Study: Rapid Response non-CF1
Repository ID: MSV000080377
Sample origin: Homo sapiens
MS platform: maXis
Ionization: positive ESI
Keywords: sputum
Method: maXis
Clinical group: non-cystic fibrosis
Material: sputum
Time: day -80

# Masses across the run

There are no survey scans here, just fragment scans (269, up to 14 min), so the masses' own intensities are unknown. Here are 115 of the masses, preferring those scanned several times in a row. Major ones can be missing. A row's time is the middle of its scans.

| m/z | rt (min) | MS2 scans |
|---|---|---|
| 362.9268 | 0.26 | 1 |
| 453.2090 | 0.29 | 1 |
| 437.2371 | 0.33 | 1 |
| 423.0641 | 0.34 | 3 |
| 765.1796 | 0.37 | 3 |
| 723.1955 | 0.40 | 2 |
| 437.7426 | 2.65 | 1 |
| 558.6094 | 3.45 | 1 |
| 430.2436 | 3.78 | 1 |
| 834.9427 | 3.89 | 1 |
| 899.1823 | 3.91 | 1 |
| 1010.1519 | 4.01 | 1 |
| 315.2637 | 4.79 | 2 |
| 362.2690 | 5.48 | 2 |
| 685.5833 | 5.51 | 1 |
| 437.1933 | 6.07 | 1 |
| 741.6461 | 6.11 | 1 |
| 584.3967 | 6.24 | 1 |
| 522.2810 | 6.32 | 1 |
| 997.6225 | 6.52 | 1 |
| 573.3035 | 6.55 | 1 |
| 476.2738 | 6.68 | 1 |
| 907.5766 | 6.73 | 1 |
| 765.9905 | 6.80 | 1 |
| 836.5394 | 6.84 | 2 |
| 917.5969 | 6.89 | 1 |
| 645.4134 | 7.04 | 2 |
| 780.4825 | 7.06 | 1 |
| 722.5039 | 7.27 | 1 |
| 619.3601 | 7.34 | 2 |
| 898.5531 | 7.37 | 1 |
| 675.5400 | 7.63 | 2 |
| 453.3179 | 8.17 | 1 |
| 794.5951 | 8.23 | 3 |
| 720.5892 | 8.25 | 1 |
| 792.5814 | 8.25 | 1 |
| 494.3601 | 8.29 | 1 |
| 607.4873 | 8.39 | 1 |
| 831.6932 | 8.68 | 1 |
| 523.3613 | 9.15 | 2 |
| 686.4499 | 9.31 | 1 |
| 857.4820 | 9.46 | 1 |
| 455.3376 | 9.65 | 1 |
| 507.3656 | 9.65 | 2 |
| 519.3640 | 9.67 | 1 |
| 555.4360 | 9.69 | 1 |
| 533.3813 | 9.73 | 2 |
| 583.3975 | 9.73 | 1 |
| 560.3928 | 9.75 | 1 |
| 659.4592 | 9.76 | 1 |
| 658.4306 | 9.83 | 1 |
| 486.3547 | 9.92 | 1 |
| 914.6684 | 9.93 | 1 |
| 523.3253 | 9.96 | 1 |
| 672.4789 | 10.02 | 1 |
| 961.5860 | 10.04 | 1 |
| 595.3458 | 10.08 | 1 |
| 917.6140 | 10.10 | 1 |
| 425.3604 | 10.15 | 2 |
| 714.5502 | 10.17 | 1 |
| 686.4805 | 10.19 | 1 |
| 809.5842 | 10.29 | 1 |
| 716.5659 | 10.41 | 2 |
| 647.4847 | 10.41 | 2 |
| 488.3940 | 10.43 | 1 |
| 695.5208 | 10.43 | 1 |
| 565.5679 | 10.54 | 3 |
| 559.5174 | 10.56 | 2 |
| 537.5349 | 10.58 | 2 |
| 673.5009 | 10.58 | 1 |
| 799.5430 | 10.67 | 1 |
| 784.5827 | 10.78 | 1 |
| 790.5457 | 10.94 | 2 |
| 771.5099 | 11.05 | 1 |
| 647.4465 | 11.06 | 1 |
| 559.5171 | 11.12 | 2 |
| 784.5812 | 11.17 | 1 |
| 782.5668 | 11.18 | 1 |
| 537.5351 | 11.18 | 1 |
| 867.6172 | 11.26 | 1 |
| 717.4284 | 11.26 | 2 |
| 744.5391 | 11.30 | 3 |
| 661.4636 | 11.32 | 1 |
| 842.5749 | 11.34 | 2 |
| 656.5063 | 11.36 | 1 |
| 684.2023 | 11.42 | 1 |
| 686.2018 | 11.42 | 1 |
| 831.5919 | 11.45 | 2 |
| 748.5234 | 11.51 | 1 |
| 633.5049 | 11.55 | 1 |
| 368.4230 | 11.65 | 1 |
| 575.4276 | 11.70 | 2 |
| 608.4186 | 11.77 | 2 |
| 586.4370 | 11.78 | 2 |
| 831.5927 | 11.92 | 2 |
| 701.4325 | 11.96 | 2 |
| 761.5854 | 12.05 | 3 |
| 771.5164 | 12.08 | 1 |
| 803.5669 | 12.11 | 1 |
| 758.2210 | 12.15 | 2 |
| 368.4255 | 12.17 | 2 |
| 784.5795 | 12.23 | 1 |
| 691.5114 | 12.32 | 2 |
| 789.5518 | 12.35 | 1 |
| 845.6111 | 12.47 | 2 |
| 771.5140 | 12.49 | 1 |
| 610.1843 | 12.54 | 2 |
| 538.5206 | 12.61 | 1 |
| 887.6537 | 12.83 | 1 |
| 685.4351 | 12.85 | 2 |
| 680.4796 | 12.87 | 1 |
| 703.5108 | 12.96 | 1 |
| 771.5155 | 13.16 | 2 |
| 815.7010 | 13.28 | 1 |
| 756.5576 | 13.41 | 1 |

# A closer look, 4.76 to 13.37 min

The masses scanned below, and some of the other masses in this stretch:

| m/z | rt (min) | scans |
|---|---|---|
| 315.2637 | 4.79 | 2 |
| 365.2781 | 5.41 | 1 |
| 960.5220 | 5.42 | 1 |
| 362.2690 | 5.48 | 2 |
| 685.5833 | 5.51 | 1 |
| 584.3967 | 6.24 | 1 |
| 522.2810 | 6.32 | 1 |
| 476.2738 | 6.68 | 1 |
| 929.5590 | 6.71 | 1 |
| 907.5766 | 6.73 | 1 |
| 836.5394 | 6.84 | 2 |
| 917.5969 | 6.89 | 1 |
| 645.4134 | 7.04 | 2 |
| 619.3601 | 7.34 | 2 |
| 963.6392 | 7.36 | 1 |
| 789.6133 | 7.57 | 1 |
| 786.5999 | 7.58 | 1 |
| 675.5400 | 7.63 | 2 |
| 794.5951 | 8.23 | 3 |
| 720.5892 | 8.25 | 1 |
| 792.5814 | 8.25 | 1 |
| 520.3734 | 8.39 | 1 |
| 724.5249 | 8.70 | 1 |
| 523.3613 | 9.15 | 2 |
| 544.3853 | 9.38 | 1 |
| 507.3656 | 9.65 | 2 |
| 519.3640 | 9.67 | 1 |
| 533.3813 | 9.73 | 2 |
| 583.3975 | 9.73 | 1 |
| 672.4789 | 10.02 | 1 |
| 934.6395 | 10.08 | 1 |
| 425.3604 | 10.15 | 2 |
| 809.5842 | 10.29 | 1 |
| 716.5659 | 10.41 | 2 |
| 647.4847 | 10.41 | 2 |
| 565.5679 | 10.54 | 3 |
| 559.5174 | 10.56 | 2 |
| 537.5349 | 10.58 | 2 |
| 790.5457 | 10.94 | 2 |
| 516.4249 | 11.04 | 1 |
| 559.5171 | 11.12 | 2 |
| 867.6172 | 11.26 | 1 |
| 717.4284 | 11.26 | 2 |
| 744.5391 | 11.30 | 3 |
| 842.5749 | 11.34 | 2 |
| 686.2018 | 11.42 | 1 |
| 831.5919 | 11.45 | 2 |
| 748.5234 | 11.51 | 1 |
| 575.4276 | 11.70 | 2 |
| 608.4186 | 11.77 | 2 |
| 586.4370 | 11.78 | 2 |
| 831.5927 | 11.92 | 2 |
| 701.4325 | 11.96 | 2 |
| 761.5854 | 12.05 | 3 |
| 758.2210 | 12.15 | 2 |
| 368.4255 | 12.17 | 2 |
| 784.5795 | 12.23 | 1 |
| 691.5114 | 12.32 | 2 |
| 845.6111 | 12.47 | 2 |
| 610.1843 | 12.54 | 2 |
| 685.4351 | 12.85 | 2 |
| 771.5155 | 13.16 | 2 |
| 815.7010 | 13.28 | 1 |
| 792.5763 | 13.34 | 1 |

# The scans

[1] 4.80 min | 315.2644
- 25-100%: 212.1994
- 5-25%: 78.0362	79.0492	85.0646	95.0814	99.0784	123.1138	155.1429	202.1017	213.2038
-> The ion is C17H35N2O3+. (p = 0.98).
Candidates for C17H35N2O3 [M+H]+, with the chance of each:
- carboxymethyl-[3-(decanoylamino)propyl]-dimethylazanium, CCCCCCCCCC(=O)NCCC[N+](C)(C)CC(=O)O: 55%
- other: 45%
Annotated peaks:
- 85.0646 C5H9O+
- 155.1429 C10H19O+
- 212.1994 C13H26NO+

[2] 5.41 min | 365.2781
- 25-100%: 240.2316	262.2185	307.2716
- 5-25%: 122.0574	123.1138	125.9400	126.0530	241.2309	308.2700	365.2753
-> Lauramidopropyl betaine, CCCCCCCCCCCC(=O)NCCC[N+](C)(C)CC(=O)[O-] or a close isomer (C19H38N2O3, [M+Na]+). (p = 1.00).
Annotated peaks:
- 122.0574 C5H9NNaO+
- 126.0530 C4H9NNaO2+
- 240.2316 C15H30NO+
- 307.2716 C17H36N2NaO+
- 365.2753 C19H38N2NaO3+ (precursor)

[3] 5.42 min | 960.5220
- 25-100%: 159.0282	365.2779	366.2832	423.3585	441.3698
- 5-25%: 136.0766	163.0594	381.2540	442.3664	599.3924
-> Best ion formula, uncertain: C47H78NO19+. (p = 0.57).
Annotated peaks:
- 159.0282 C6H7O5+
- 163.0594 C6H11O5+
- 441.3698 C30H49O2+
- 442.3664 C29H48NO2+
- 599.3924 C36H55O7+

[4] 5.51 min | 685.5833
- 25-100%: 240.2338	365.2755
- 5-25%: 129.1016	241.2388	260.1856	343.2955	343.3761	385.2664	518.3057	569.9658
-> Best ion formula, uncertain: C38H77N4O6+. This scan alone may not settle the call.

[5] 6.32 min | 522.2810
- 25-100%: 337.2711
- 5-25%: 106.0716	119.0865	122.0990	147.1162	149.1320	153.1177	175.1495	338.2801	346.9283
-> Best ion formula, uncertain: C24H45NO9P+.

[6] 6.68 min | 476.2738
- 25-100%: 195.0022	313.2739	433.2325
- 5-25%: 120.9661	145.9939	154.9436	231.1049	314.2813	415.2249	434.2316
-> Tentatively the lipid LPE 16:0 (C21H44NO7P, [M+Na]+). (p = 0.57).
Annotated peaks:
- 195.0022 C3H9NaO6P+
- 313.2739 C19H37O3+
- 433.2325 C19H39NaO7P+

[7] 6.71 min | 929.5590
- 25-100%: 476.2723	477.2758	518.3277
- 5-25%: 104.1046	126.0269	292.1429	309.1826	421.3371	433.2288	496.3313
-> Appears at about the same time as scan 6, and the two masses fit one molecule, C21H44NO7P, as [M+Na]+ there and [2M+Na]+ here. Tentatively the lipid LPE 16:0 (C21H44NO7P, [2M+Na]+). This ion alone may not settle the call. (p = 0.53).
Annotated peaks:
- 518.3277 C24H49NNaO9+

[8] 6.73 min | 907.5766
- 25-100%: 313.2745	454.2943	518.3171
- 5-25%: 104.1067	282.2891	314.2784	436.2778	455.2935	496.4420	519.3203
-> Appears at about the same time as scan 6, and together they fit one molecule, C21H44NO7P, as [M+Na]+ there and [2M+H]+ here. That would make the ion C42H89N2O14P2+.
Annotated peaks:
- 104.1067 C5H14NO+

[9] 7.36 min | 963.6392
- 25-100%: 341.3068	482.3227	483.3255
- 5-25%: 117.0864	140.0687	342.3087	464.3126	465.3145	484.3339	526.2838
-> The ion is C46H97N2O14P2+. (p = 0.95). Likely class: Glycerophospholipids.
Annotated peaks:
- 482.3227 C23H49NO7P+

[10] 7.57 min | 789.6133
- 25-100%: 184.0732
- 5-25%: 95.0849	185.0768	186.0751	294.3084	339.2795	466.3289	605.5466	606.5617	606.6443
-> C43H86N2O8P+; most likely C43H82NO8P as [M+NH4]+. No structure assigned. (p = 0.74).
Annotated peaks:
- 95.0849 C7H11+
- 466.3289 C23H49NO6P+
- 606.5617 C42H72NO+

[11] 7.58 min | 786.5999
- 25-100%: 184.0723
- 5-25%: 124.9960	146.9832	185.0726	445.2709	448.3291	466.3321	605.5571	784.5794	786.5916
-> The ion is C44H85NO8P+. (p = 0.98). Likely class: Glycerophospholipids.
Annotated peaks:
- 146.9832 C4H4O4P+
- 445.2709 C23H42O6P+
- 786.5916 C44H85NO8P+ (precursor)

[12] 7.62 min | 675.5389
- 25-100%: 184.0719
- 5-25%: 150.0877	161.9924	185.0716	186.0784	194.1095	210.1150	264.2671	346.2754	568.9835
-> Best ion formula, uncertain: C37H76N2O6P+.

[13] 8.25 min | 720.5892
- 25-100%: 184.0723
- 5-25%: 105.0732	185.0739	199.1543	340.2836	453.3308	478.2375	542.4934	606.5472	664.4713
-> Likely the lipid PC O-32:0 (C40H82NO7P, [M+H]+). (p = 0.74).
Annotated peaks:
- 340.2836 C20H38NO3+
- 453.3308 C23H50O6P+
- 606.5472 C38H72NO4+

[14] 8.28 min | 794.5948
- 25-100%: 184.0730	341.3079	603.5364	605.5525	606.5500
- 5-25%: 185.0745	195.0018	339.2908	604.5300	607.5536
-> Best ion formula, uncertain: C42H85NO10P+. (p = 0.62).
Annotated peaks:
- 341.3079 C24H39N+•
- 603.5364 C39H71O4+
- 605.5525 C39H73O4+

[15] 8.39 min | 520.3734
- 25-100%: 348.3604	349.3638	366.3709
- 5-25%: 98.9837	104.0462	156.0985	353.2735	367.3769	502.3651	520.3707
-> Tentatively the lipid LPE O-22:2 (C27H54NO6P, [M+H]+). (p = 0.57).
Annotated peaks:
- 98.9837 H4O4P+
- 348.3604 C24H46N+
- 366.3709 C24H48NO+
- 502.3651 C27H53NO5P+
- 520.3707 C27H55NO6P+ (precursor)

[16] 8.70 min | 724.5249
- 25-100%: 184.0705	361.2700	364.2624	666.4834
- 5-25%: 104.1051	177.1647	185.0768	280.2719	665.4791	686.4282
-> Best ion formula, uncertain: C41H75NO7P+.

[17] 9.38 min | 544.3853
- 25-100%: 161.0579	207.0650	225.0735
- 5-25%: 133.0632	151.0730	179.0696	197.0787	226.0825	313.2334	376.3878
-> Best ion formula, uncertain: C30H50N5O4+. (p = 0.57).
Annotated peaks:
- 133.0632 C7H7N3+•
- 151.0730 C7H9N3O+•
- 161.0579 C8H7N3O+•
- 179.0696 C10H11O3+
- 197.0787 C8H11N3O3+•
- 225.0735 C9H11N3O4+•
- 226.0825 C9H12N3O4+

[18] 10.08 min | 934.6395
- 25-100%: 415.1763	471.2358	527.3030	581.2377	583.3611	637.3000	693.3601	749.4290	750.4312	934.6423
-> Best ion formula, uncertain: C56H88NO10+. (p = 0.48).
Annotated peaks:
- 415.1763 C23H27O7+
- 471.2358 C27H35O7+
- 527.3030 C34H41NO4+•
- 581.2377 C32H37O10+
- 583.3611 C35H51O7+
- 637.3000 C36H45O10+
- 693.3601 C40H53O10+
- 749.4290 C44H61O10+
- 934.6423 C56H88NO10+ (precursor)

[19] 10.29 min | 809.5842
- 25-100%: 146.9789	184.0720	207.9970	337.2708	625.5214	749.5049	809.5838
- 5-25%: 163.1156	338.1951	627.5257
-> Best ion formula, uncertain: C45H82N2O8P+.
Annotated peaks:
- 337.2708 C16H37N2O5+
- 338.1951 C18H28NO5+
- 809.5838 C45H82N2O8P+ (precursor)

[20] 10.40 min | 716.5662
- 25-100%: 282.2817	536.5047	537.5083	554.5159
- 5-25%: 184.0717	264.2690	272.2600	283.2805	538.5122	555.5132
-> C40H78NO9+; most likely C40H77NO9 as [M+H]+. No structure assigned. (p = 0.91). Likely class: Sphingolipids.
Annotated peaks:
- 264.2690 C18H34N+
- 536.5047 C34H66NO3+
- 538.5122 C38H66O+•
- 554.5159 C34H68NO4+
- 555.5132 C38H67O2+

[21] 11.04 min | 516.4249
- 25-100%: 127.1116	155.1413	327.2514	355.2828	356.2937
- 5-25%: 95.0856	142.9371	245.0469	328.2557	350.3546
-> C29H58NO6+; most likely C29H54O6 as [M+NH4]+. No structure assigned.

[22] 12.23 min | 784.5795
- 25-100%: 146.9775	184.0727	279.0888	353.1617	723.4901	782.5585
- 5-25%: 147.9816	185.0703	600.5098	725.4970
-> Best ion formula, uncertain: C44H83NO8P+.

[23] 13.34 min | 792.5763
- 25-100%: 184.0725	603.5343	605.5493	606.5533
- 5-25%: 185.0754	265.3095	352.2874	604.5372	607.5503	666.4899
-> The ion is C42H83NO10P+. (p = 0.96). Likely class: Glycerophospholipids.
Annotated peaks:
- 603.5343 C39H71O4+
- 605.5493 C39H73O4+

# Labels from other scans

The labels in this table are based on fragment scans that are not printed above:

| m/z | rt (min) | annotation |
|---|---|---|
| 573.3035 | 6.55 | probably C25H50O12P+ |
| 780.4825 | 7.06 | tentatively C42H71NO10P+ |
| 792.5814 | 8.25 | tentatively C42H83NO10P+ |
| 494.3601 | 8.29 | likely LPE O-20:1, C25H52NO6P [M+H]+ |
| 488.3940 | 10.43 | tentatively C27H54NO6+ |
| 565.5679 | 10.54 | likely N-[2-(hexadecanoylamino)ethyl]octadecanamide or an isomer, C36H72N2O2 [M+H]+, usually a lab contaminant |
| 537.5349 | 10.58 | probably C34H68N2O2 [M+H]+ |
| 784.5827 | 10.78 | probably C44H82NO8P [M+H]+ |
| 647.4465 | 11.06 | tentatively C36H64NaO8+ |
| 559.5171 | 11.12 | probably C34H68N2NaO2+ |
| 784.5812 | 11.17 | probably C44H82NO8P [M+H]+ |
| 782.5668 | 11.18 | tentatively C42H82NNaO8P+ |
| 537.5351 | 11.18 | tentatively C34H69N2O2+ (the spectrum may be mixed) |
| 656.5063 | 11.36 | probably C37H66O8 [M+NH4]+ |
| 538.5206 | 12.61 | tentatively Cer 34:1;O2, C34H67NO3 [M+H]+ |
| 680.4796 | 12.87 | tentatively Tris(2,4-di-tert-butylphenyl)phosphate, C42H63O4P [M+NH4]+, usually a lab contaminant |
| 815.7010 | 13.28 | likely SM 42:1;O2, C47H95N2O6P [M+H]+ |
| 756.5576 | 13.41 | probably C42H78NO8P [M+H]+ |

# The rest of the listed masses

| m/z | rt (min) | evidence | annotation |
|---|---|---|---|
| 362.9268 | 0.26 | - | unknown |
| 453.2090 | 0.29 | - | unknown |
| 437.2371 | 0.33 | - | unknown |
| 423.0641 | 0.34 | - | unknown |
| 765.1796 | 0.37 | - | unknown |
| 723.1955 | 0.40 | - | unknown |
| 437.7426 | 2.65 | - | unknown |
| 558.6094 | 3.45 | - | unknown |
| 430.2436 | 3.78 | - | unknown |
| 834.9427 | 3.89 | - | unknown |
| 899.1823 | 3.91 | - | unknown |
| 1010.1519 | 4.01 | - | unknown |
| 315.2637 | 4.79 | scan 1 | C17H35N2O3+ |
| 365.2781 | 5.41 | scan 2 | Lauramidopropyl betaine or an isomer, C19H38N2O3 [M+Na]+, usually a lab contaminant |
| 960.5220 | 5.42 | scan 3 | tentatively C47H78NO19+ |
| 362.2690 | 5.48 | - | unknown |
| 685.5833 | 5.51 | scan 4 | tentatively C38H77N4O6+ |
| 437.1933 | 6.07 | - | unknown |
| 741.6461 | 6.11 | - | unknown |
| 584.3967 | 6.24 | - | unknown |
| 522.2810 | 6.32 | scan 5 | tentatively C24H45NO9P+ |
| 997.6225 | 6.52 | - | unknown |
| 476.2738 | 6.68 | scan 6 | tentatively LPE 16:0, C21H44NO7P [M+Na]+ |
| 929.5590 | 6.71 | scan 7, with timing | probably [2M+Na]+ of the molecule that gives 476.2738 (tentatively LPE 16:0) |
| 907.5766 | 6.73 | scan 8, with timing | probably [2M+H]+ of the molecule that gives 476.2738 (tentatively LPE 16:0) |
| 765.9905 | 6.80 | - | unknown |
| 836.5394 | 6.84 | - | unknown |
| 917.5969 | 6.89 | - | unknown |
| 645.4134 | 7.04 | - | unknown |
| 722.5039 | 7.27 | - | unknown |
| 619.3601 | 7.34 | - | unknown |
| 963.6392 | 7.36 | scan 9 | C46H97N2O14P2+ |
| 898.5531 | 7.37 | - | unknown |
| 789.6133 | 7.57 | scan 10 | probably C43H82NO8P [M+NH4]+ |
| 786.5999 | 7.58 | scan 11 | C44H85NO8P+ |
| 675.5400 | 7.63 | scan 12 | tentatively C37H76N2O6P+ |
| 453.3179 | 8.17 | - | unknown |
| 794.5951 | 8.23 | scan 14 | tentatively C42H85NO10P+ |
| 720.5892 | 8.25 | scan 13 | likely PC O-32:0, C40H82NO7P [M+H]+ |
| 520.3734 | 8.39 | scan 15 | tentatively LPE O-22:2, C27H54NO6P [M+H]+ |
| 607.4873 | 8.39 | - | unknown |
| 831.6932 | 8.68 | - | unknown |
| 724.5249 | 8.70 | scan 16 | tentatively C41H75NO7P+ |
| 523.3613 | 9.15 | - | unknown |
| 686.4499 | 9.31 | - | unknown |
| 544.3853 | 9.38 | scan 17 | tentatively C30H50N5O4+ |
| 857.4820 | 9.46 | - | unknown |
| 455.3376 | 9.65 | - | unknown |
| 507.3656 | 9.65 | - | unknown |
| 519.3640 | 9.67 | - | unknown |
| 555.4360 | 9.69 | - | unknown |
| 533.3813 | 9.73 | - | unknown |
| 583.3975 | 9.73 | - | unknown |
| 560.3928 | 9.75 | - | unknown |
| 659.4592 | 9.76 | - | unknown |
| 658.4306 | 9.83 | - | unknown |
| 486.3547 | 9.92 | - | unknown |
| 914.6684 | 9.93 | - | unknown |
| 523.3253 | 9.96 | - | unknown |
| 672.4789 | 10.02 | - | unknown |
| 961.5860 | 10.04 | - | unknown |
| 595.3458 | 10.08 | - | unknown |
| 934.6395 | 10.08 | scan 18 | tentatively C56H88NO10+ |
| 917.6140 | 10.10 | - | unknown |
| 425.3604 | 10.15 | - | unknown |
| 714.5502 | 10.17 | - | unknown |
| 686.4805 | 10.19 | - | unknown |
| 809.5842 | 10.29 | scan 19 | tentatively C45H82N2O8P+ |
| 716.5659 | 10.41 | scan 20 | probably C40H77NO9 [M+H]+ |
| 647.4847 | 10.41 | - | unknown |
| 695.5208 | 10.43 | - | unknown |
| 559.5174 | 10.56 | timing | probably [M+Na]+ of the molecule that gives 537.5349 (C34H68N2O2) |
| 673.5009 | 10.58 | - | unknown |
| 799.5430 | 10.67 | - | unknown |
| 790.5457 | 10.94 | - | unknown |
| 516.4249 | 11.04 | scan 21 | probably C29H54O6 [M+NH4]+ |
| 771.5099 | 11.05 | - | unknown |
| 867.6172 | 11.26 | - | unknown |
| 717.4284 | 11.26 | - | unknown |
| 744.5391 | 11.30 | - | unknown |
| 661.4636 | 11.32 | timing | probably [M+Na]+ of the molecule that gives 656.5063 (C37H66O8) |
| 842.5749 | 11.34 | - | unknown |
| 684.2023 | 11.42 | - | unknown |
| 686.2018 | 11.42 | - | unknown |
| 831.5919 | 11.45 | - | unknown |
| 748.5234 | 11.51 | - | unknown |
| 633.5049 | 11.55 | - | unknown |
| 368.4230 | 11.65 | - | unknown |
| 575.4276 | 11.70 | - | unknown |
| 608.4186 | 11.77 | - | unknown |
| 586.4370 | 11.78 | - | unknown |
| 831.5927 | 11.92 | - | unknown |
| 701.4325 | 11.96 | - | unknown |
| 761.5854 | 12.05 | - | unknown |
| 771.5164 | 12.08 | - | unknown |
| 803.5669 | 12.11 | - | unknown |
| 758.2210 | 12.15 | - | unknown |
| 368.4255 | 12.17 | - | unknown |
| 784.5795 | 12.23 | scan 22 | tentatively C44H83NO8P+ |
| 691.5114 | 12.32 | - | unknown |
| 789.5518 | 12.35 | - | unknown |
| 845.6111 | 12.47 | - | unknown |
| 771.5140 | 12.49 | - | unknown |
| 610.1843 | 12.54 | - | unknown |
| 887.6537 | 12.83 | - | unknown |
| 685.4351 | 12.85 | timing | probably [M+Na]+ of the molecule that gives 680.4796 (tentatively Tris(2,4-di-tert-butylphenyl)phosphate), usually a lab contaminant |
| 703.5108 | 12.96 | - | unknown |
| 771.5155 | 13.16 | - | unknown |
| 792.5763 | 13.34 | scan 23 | C42H83NO10P+ |

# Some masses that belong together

- At 6.68 min, 3 masses probably come from one molecule, tentatively LPE 16:0 (C21H44NO7P): 476.2738 [M+Na]+, 907.5766 [2M+H]+ and 929.5590 [2M+Na]+.
- At 10.58 min, 2 masses probably come from one molecule, C34H68N2O2: 537.5349 [M+H]+ and 559.5174 [M+Na]+.
- At 11.36 min, 2 masses probably come from one molecule, C37H66O8: 656.5063 [M+NH4]+ and 661.4636 [M+Na]+.
- At 12.87 min, 2 masses probably come from one molecule, tentatively Tris(2,4-di-tert-butylphenyl)phosphate (C42H63O4P), usually a lab contaminant: 680.4796 [M+NH4]+ and 685.4351 [M+Na]+.